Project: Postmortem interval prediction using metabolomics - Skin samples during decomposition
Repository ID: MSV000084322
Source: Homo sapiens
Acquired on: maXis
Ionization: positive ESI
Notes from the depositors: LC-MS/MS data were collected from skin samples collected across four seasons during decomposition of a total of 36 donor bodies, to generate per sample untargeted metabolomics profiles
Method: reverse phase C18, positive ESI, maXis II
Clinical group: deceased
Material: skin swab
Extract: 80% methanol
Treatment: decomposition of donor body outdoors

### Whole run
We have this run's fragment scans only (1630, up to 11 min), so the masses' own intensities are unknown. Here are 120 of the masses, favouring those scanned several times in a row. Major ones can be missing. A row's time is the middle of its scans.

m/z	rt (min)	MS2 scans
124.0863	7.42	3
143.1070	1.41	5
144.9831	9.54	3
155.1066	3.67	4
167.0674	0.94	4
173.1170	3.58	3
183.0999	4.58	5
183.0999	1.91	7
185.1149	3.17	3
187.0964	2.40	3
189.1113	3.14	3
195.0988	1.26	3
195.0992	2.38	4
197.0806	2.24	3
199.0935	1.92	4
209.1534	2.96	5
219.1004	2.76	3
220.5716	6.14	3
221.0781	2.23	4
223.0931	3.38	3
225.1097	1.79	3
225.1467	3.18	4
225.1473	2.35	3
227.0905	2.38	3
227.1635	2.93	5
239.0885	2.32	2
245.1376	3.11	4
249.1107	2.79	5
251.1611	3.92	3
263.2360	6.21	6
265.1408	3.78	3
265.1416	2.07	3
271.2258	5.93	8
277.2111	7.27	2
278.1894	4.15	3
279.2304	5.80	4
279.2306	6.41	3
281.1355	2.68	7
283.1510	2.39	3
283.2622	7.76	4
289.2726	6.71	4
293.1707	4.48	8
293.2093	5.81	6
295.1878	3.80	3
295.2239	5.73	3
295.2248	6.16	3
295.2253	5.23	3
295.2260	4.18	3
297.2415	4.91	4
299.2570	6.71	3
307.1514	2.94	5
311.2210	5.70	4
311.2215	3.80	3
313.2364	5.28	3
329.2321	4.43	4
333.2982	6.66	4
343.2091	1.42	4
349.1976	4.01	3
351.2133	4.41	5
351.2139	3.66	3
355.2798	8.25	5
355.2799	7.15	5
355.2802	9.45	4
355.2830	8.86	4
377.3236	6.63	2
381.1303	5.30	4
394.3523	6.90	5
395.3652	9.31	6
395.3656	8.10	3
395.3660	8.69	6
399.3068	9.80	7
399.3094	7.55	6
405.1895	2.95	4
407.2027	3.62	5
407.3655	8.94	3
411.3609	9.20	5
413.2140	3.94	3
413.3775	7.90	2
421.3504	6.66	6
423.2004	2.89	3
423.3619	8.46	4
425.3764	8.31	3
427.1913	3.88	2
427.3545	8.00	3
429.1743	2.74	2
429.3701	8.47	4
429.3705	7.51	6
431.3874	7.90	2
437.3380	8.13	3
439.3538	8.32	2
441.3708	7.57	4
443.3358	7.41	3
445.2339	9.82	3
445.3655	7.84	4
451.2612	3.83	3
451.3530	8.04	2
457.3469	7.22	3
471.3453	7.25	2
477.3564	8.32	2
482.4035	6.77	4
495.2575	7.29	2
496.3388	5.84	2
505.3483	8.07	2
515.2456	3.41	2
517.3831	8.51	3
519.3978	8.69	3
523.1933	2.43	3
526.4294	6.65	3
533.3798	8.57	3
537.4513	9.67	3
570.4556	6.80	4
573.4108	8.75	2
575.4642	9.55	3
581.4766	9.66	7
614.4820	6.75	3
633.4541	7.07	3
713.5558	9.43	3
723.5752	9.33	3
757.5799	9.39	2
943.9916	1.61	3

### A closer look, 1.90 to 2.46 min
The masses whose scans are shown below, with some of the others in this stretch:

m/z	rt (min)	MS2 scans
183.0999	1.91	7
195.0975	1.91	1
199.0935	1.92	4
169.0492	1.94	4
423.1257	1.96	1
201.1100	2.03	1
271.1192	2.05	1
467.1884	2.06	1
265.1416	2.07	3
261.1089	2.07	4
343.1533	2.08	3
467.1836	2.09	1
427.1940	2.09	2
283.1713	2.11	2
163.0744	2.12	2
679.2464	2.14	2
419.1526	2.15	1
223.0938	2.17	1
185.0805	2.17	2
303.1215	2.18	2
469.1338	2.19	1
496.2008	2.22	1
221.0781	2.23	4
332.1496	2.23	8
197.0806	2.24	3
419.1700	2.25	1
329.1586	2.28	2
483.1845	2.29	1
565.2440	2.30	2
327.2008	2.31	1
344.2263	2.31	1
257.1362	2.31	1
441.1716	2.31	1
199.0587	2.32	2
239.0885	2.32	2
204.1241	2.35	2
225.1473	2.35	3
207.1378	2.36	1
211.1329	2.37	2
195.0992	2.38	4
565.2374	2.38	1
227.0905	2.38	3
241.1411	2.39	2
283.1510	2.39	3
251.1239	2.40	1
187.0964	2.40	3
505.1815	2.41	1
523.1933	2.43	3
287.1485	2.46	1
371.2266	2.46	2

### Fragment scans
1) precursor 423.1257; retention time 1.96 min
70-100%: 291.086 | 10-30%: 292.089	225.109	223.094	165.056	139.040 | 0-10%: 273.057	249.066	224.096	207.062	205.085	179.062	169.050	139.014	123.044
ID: Level 3: C20H22O10 | [M+H]+ | OCC1OC(Oc2cc(O)c3c(c2)OC(c2ccc(O)c(O)c2)C(O)C3)C(O)C1O or isomer Ambiguous: 2-[[(2R,3S)-2-(3,4-dihydroxyphenyl)-3,5-dihydroxy-3,4-dihydro-2H-chromen-7-yl]oxy]oxane-3,4,5-triol (Oc1ccc(C2Oc3cc(OC4OCC(O)C(O)C4O)cc(O)c3CC2O)cc1O) fits too. Belongs to Flavonoids.
Peak assignments:
- 291.086 C15H15O6+
- 169.050 C8H9O4+
- 165.056 C9H9O3+
- 139.040 C7H7O3+
- 123.044 C7H7O2+

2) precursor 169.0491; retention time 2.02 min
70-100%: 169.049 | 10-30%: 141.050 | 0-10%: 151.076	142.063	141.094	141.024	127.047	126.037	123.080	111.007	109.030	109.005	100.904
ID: The ion is C8H9O4+. This scan alone may not settle the call.

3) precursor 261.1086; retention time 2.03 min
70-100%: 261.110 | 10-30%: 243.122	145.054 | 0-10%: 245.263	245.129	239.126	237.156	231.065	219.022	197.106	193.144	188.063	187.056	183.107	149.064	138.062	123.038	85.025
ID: Best ion formula, uncertain: C13H18NaO4+. This ion alone may not settle the call.

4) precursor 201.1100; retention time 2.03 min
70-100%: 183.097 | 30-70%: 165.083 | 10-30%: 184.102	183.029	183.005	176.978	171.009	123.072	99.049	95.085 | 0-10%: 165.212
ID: Best ion formula, uncertain: C10H17O4+. This scan alone may not settle the call.

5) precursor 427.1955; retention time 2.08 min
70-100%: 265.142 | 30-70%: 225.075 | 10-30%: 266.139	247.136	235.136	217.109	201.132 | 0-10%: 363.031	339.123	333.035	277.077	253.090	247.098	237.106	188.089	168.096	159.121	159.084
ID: Best ion formula, uncertain: C21H31O9+. Confidence 0.59.
Peak assignments:
- 339.123 C20H19O5+
- 265.142 C15H21O4+
- 253.090 C9H17O8+
- 247.098 C14H15O4+
- 225.075 C11H13O5+
- 217.109 C10H17O5+

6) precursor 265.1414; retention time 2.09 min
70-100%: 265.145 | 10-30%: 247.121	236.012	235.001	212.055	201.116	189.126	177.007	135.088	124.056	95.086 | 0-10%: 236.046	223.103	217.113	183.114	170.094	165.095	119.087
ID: Best ion formula, uncertain: C15H21O4+. This scan alone may not settle the call.

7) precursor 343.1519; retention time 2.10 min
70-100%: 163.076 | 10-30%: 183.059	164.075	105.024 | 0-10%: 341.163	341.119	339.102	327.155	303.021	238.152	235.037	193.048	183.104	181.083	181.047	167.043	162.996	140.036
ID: [M+H]+ of C20H22O5; best candidate, uncertain: Di(propylene glycol) dibenzoate, CC(COCC(C)OC(=O)c1ccccc1)OC(=O)c1ccccc1. This scan alone may not settle the call. Confidence 0.56.
Peak assignments:
- 193.048 C10H9O4+
- 163.076 C10H11O2+
Candidates for C20H22O5 [M+H]+, with the chance of each:
- Di(propylene glycol) dibenzoate, CC(COCC(C)OC(=O)c1ccccc1)OC(=O)c1ccccc1 0.56
- 2-(2-benzoyloxypropoxy)propyl benzoate, CC(COC(=O)c1ccccc1)OCC(C)OC(=O)c1ccccc1 0.07
- 3-(3-benzoyloxypropoxy)propyl benzoate, O=C(OCCCOCCCOC(=O)c1ccccc1)c1ccccc1 0.05
- not listed 0.32

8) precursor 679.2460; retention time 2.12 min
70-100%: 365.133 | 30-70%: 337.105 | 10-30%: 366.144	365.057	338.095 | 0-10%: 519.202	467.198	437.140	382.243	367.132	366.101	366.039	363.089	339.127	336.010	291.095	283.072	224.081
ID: Best ion formula, uncertain: C35H35N8O5S+. This scan alone may not settle the call. Confidence 0.68.
Candidates for C35H34N8O5S [M+H]+, with the chance of each:
- [C-]#[N+]C(=Cc1cc2c(s1)-c1ccc(N(C)CCOC(=O)NCc3ccc(COc4nc(N)nc5nc[nH]c45)cc3)cc1C2(C)C)C(=O)OC 0.24
- COC(=O)C(C#N)=Cc1cc2c(s1)-c1ccc(N(C)CCOC(=O)NCc3ccc(COc4nc(N)nc5nc[nH]c45)cc3)cc1C2(C)C 0.07
- not listed 0.69

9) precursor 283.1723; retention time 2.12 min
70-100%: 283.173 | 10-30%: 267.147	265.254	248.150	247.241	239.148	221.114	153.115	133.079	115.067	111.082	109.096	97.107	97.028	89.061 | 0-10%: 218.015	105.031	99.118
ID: Best ion formula, uncertain: C12H27O7+. This scan alone may not settle the call.

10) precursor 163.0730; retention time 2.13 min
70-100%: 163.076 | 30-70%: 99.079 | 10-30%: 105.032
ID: The ion is C10H11O2+. This scan alone may not settle the call.

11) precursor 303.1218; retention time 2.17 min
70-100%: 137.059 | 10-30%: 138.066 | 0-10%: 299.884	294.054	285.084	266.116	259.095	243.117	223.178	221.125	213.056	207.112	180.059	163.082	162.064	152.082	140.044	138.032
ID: Ion C17H19O5+, likely [M+H]+ of C17H18O5; structure open. This scan alone may not settle the call. Confidence 0.78.
Peak assignments:
- 213.056 C13H9O3+
- 137.059 C8H9O2+

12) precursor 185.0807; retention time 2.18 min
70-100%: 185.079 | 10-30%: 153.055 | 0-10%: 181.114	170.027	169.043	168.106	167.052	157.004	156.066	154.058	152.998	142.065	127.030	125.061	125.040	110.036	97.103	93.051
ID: Tentatively 3,4,5-Trimethoxyphenol, COc1cc(O)cc(OC)c1OC or a related isomer (C9H12O4, [M+H]+). Confidence 0.61.
Peak assignments:
- 185.079 precursor
- 153.055 C8H9O3+
- 125.061 C7H9O2+
- 97.103 C7H13+
Candidates for C9H12O4 [M+H]+, with the chance of each:
- 3,4,5-Trimethoxyphenol, COc1cc(O)cc(OC)c1OC 0.44
- 2,4,5-trimethoxyphenol, COc1cc(OC)c(OC)cc1O 0.06
- 2,3,5-trimethoxyphenol, COc1cc(O)c(OC)c(OC)c1 0.05
- not listed 0.45

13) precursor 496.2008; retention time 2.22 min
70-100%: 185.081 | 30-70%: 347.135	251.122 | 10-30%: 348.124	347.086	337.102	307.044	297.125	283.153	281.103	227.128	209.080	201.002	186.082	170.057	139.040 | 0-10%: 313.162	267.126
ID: The ion is C20H34NO13+. This scan alone may not settle the call. Confidence 0.95.
Peak assignments:
- 347.135 C15H23O9+
- 313.162 C16H25O6+
- 283.153 C15H23O5+
- 227.128 C12H19O4+
- 209.080 C11H13O4+
- 201.002 C7H5O7+
- 185.081 C9H13O4+
- 139.040 C7H7O3+

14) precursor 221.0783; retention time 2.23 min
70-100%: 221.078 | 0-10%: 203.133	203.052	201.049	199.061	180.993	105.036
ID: Best ion formula, uncertain: C10H14NaO4+. This ion alone may not settle the call.

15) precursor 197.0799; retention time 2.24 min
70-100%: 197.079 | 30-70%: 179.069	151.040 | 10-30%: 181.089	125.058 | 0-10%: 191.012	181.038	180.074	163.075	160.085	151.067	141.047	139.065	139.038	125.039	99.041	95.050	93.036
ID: Ion C10H13O4+, likely [M+H]+ of C10H12O4; structure open. This scan alone may not settle the call. Confidence 0.76.
Peak assignments:
- 197.079 precursor
- 179.069 C10H11O3+
- 151.040 C8H7O3+
- 139.038 C7H7O3+
- 125.058 C7H9O2+
- 95.050 C6H7O+
Candidates for C10H12O4 [M+H]+, with the chance of each:
- beta-Hydroxypropiovanillone, COc1cc(C(=O)CCO)ccc1O 0.18
- not listed 0.82

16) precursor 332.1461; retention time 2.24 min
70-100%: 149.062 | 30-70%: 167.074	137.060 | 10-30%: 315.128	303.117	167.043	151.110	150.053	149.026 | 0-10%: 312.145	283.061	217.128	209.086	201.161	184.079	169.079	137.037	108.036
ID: Best ion formula, uncertain: C18H22NO5+. This scan alone may not settle the call. Some main peaks are unassigned, so the spectrum may be mixed.

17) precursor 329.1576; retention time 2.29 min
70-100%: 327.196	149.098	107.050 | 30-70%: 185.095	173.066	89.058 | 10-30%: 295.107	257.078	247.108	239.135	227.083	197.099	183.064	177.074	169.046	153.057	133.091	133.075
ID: Best ion formula, uncertain: C16H25O7+. This scan alone may not settle the call. Some main peaks are unassigned, so the spectrum may be mixed.

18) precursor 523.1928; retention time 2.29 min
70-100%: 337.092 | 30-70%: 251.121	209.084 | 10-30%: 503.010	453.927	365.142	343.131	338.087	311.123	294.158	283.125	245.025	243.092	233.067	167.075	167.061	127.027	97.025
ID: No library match. No formula scored well. Precursor loses C6H12O6 to 343.131.

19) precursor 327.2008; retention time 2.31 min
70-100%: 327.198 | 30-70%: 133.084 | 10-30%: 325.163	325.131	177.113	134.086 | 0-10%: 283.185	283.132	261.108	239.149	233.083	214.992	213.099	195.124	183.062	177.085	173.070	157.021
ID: Best ion formula, uncertain: C14H31O8+.

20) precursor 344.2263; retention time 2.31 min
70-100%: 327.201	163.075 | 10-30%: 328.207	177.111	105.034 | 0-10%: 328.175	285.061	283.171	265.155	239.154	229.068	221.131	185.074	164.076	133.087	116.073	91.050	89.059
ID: Likely heptaethylene glycol, OCCOCCOCCOCCOCCOCCOCCO (C14H30O8, [M+NH4]+). Confidence 0.88. Likely class: Organooxygen compounds.
Peak assignments:
- 327.201 C14H31O8+
- 177.111 C8H17O4+
- 163.075 C10H11O2+
- 133.087 C6H13O3+
- 105.034 C7H5O+
- 89.059 C4H9O2+
Candidates for C14H30O8 [M+NH4]+, with the chance of each:
- heptaethylene glycol, OCCOCCOCCOCCOCCOCCOCCO 0.88
- not listed 0.12

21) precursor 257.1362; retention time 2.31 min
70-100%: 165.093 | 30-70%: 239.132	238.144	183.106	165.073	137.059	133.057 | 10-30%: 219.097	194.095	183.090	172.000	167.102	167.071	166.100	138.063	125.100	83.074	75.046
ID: Best ion formula, uncertain: C13H21O5+. This scan alone may not settle the call. Some main peaks are unassigned, so the spectrum may be mixed.

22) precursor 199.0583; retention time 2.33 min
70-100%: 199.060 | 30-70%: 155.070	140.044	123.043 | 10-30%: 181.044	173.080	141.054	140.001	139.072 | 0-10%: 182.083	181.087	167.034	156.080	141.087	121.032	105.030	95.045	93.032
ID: [M+H]+ of C9H10O5; best candidate, uncertain: Syringic acid, COc1cc(C(=O)O)cc(OC)c1O.

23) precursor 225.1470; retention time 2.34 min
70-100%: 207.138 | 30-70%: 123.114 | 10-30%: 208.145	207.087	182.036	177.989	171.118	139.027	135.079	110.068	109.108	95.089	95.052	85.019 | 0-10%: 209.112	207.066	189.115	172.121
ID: Best ion formula, uncertain: C13H21O3+. Confidence 0.57.
Peak assignments:
- 207.138 C13H19O2+
- 171.118 C13H15+
- 135.079 C9H11O+

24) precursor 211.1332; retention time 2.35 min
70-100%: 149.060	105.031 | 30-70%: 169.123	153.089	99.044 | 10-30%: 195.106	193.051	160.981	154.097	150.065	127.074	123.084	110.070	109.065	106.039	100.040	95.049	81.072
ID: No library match. No formula scored well. Precursor loses C2H2O to 169.123. Small ions: 81.072 C6H9+.

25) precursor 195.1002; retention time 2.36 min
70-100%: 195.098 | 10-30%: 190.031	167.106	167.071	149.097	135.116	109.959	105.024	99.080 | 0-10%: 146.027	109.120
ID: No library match. No formula scored well. Precursor loses CO to 167.106, C2H4 to 167.071.

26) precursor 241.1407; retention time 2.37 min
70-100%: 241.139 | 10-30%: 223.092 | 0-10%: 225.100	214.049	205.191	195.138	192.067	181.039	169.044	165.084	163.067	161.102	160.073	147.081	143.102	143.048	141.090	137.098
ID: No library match. No formula scored well. Precursor loses CH2O2 to 195.138.

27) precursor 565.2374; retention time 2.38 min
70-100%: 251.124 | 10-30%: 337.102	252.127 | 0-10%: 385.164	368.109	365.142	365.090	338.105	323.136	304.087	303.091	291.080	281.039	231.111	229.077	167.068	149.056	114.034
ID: Best ion formula, uncertain: C30H38NaO9+. Confidence 0.57.
Peak assignments:
- 365.142 C22H21O5+
- 337.102 C18H18NaO5+
- 251.124 C12H20NaO4+

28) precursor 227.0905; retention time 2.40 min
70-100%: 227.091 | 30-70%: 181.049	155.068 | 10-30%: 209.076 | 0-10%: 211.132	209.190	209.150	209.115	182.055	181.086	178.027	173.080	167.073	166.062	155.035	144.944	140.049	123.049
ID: Ion C11H15O5+, likely [M+H]+ of C11H14O5; structure open.

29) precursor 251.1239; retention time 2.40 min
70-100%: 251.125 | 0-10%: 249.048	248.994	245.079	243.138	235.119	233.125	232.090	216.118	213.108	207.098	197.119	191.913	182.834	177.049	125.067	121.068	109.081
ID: Best ion formula, uncertain: C12H20NaO4+. This ion alone may not settle the call.

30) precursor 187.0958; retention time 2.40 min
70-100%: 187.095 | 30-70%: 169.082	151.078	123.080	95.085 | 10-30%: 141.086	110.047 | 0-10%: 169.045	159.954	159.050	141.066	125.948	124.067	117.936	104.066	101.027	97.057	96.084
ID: The ion is C9H15O4+. This scan alone may not settle the call.

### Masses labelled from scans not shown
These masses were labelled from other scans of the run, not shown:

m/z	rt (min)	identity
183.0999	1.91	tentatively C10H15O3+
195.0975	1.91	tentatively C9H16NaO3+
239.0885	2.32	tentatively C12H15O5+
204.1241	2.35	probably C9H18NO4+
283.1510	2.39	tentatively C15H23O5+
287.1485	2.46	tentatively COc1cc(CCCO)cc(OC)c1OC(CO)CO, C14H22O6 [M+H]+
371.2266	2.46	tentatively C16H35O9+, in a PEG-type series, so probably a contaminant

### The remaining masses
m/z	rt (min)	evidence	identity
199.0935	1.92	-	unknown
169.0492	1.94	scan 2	probably C8H9O4+
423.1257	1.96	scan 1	tentatively OCC1OC(Oc2cc(O)c3c(c2)OC(c2ccc(O)c(O)c2)C(O)C3)C(O)C1O or an isomer, C20H22O10 [M+H]+
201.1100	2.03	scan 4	tentatively C10H17O4+
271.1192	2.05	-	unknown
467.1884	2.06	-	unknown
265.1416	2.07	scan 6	tentatively C15H21O4+
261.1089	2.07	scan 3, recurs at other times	tentatively C13H18NaO4+ (perhaps background, or a peak's tail)
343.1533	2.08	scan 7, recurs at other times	tentatively Di(propylene glycol) dibenzoate, C20H22O5 [M+H]+, usually a lab contaminant (perhaps background, or a peak's tail)
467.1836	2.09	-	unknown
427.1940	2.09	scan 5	tentatively C21H31O9+
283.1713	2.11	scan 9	tentatively C12H27O7+
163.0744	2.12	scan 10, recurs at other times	probably C10H11O2+ (perhaps background, or a peak's tail)
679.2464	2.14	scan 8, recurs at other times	tentatively C35H35N8O5S+ (perhaps background, or a peak's tail)
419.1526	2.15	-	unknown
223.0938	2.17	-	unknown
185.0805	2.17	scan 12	tentatively 3,4,5-Trimethoxyphenol or an isomer, C9H12O4 [M+H]+
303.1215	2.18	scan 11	probably C17H18O5 [M+H]+
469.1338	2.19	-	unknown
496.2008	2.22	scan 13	probably C20H34NO13+
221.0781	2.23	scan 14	tentatively C10H14NaO4+
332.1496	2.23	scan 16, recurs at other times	tentatively C18H22NO5+ (the spectrum may be mixed) (perhaps background, or a peak's tail)
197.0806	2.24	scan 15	probably C10H12O4 [M+H]+
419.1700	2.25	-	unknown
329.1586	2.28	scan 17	tentatively C16H25O7+ (the spectrum may be mixed)
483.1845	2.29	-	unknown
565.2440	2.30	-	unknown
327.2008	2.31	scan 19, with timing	probably [M+H]+ of the molecule that gives 344.2263 (likely heptaethylene glycol), usually a lab contaminant
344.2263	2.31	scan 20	likely heptaethylene glycol, C14H30O8 [M+NH4]+, usually a lab contaminant
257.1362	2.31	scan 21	tentatively C13H21O5+ (the spectrum may be mixed)
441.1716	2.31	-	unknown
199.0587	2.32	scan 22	tentatively Syringic acid, C9H10O5 [M+H]+
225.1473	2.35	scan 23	tentatively C13H21O3+
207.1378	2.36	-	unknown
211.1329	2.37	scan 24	unknown
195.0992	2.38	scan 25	unknown
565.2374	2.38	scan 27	tentatively C30H38NaO9+
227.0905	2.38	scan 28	probably C11H14O5 [M+H]+
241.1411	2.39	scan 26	unknown
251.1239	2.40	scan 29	tentatively C12H20NaO4+
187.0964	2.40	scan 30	probably C9H15O4+
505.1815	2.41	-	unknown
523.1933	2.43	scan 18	unknown

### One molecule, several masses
- At 2.31 min, 2 masses probably come from one molecule, likely heptaethylene glycol (C14H30O8), usually a lab contaminant: 344.2263 [M+NH4]+ and 327.2008 [M+H]+.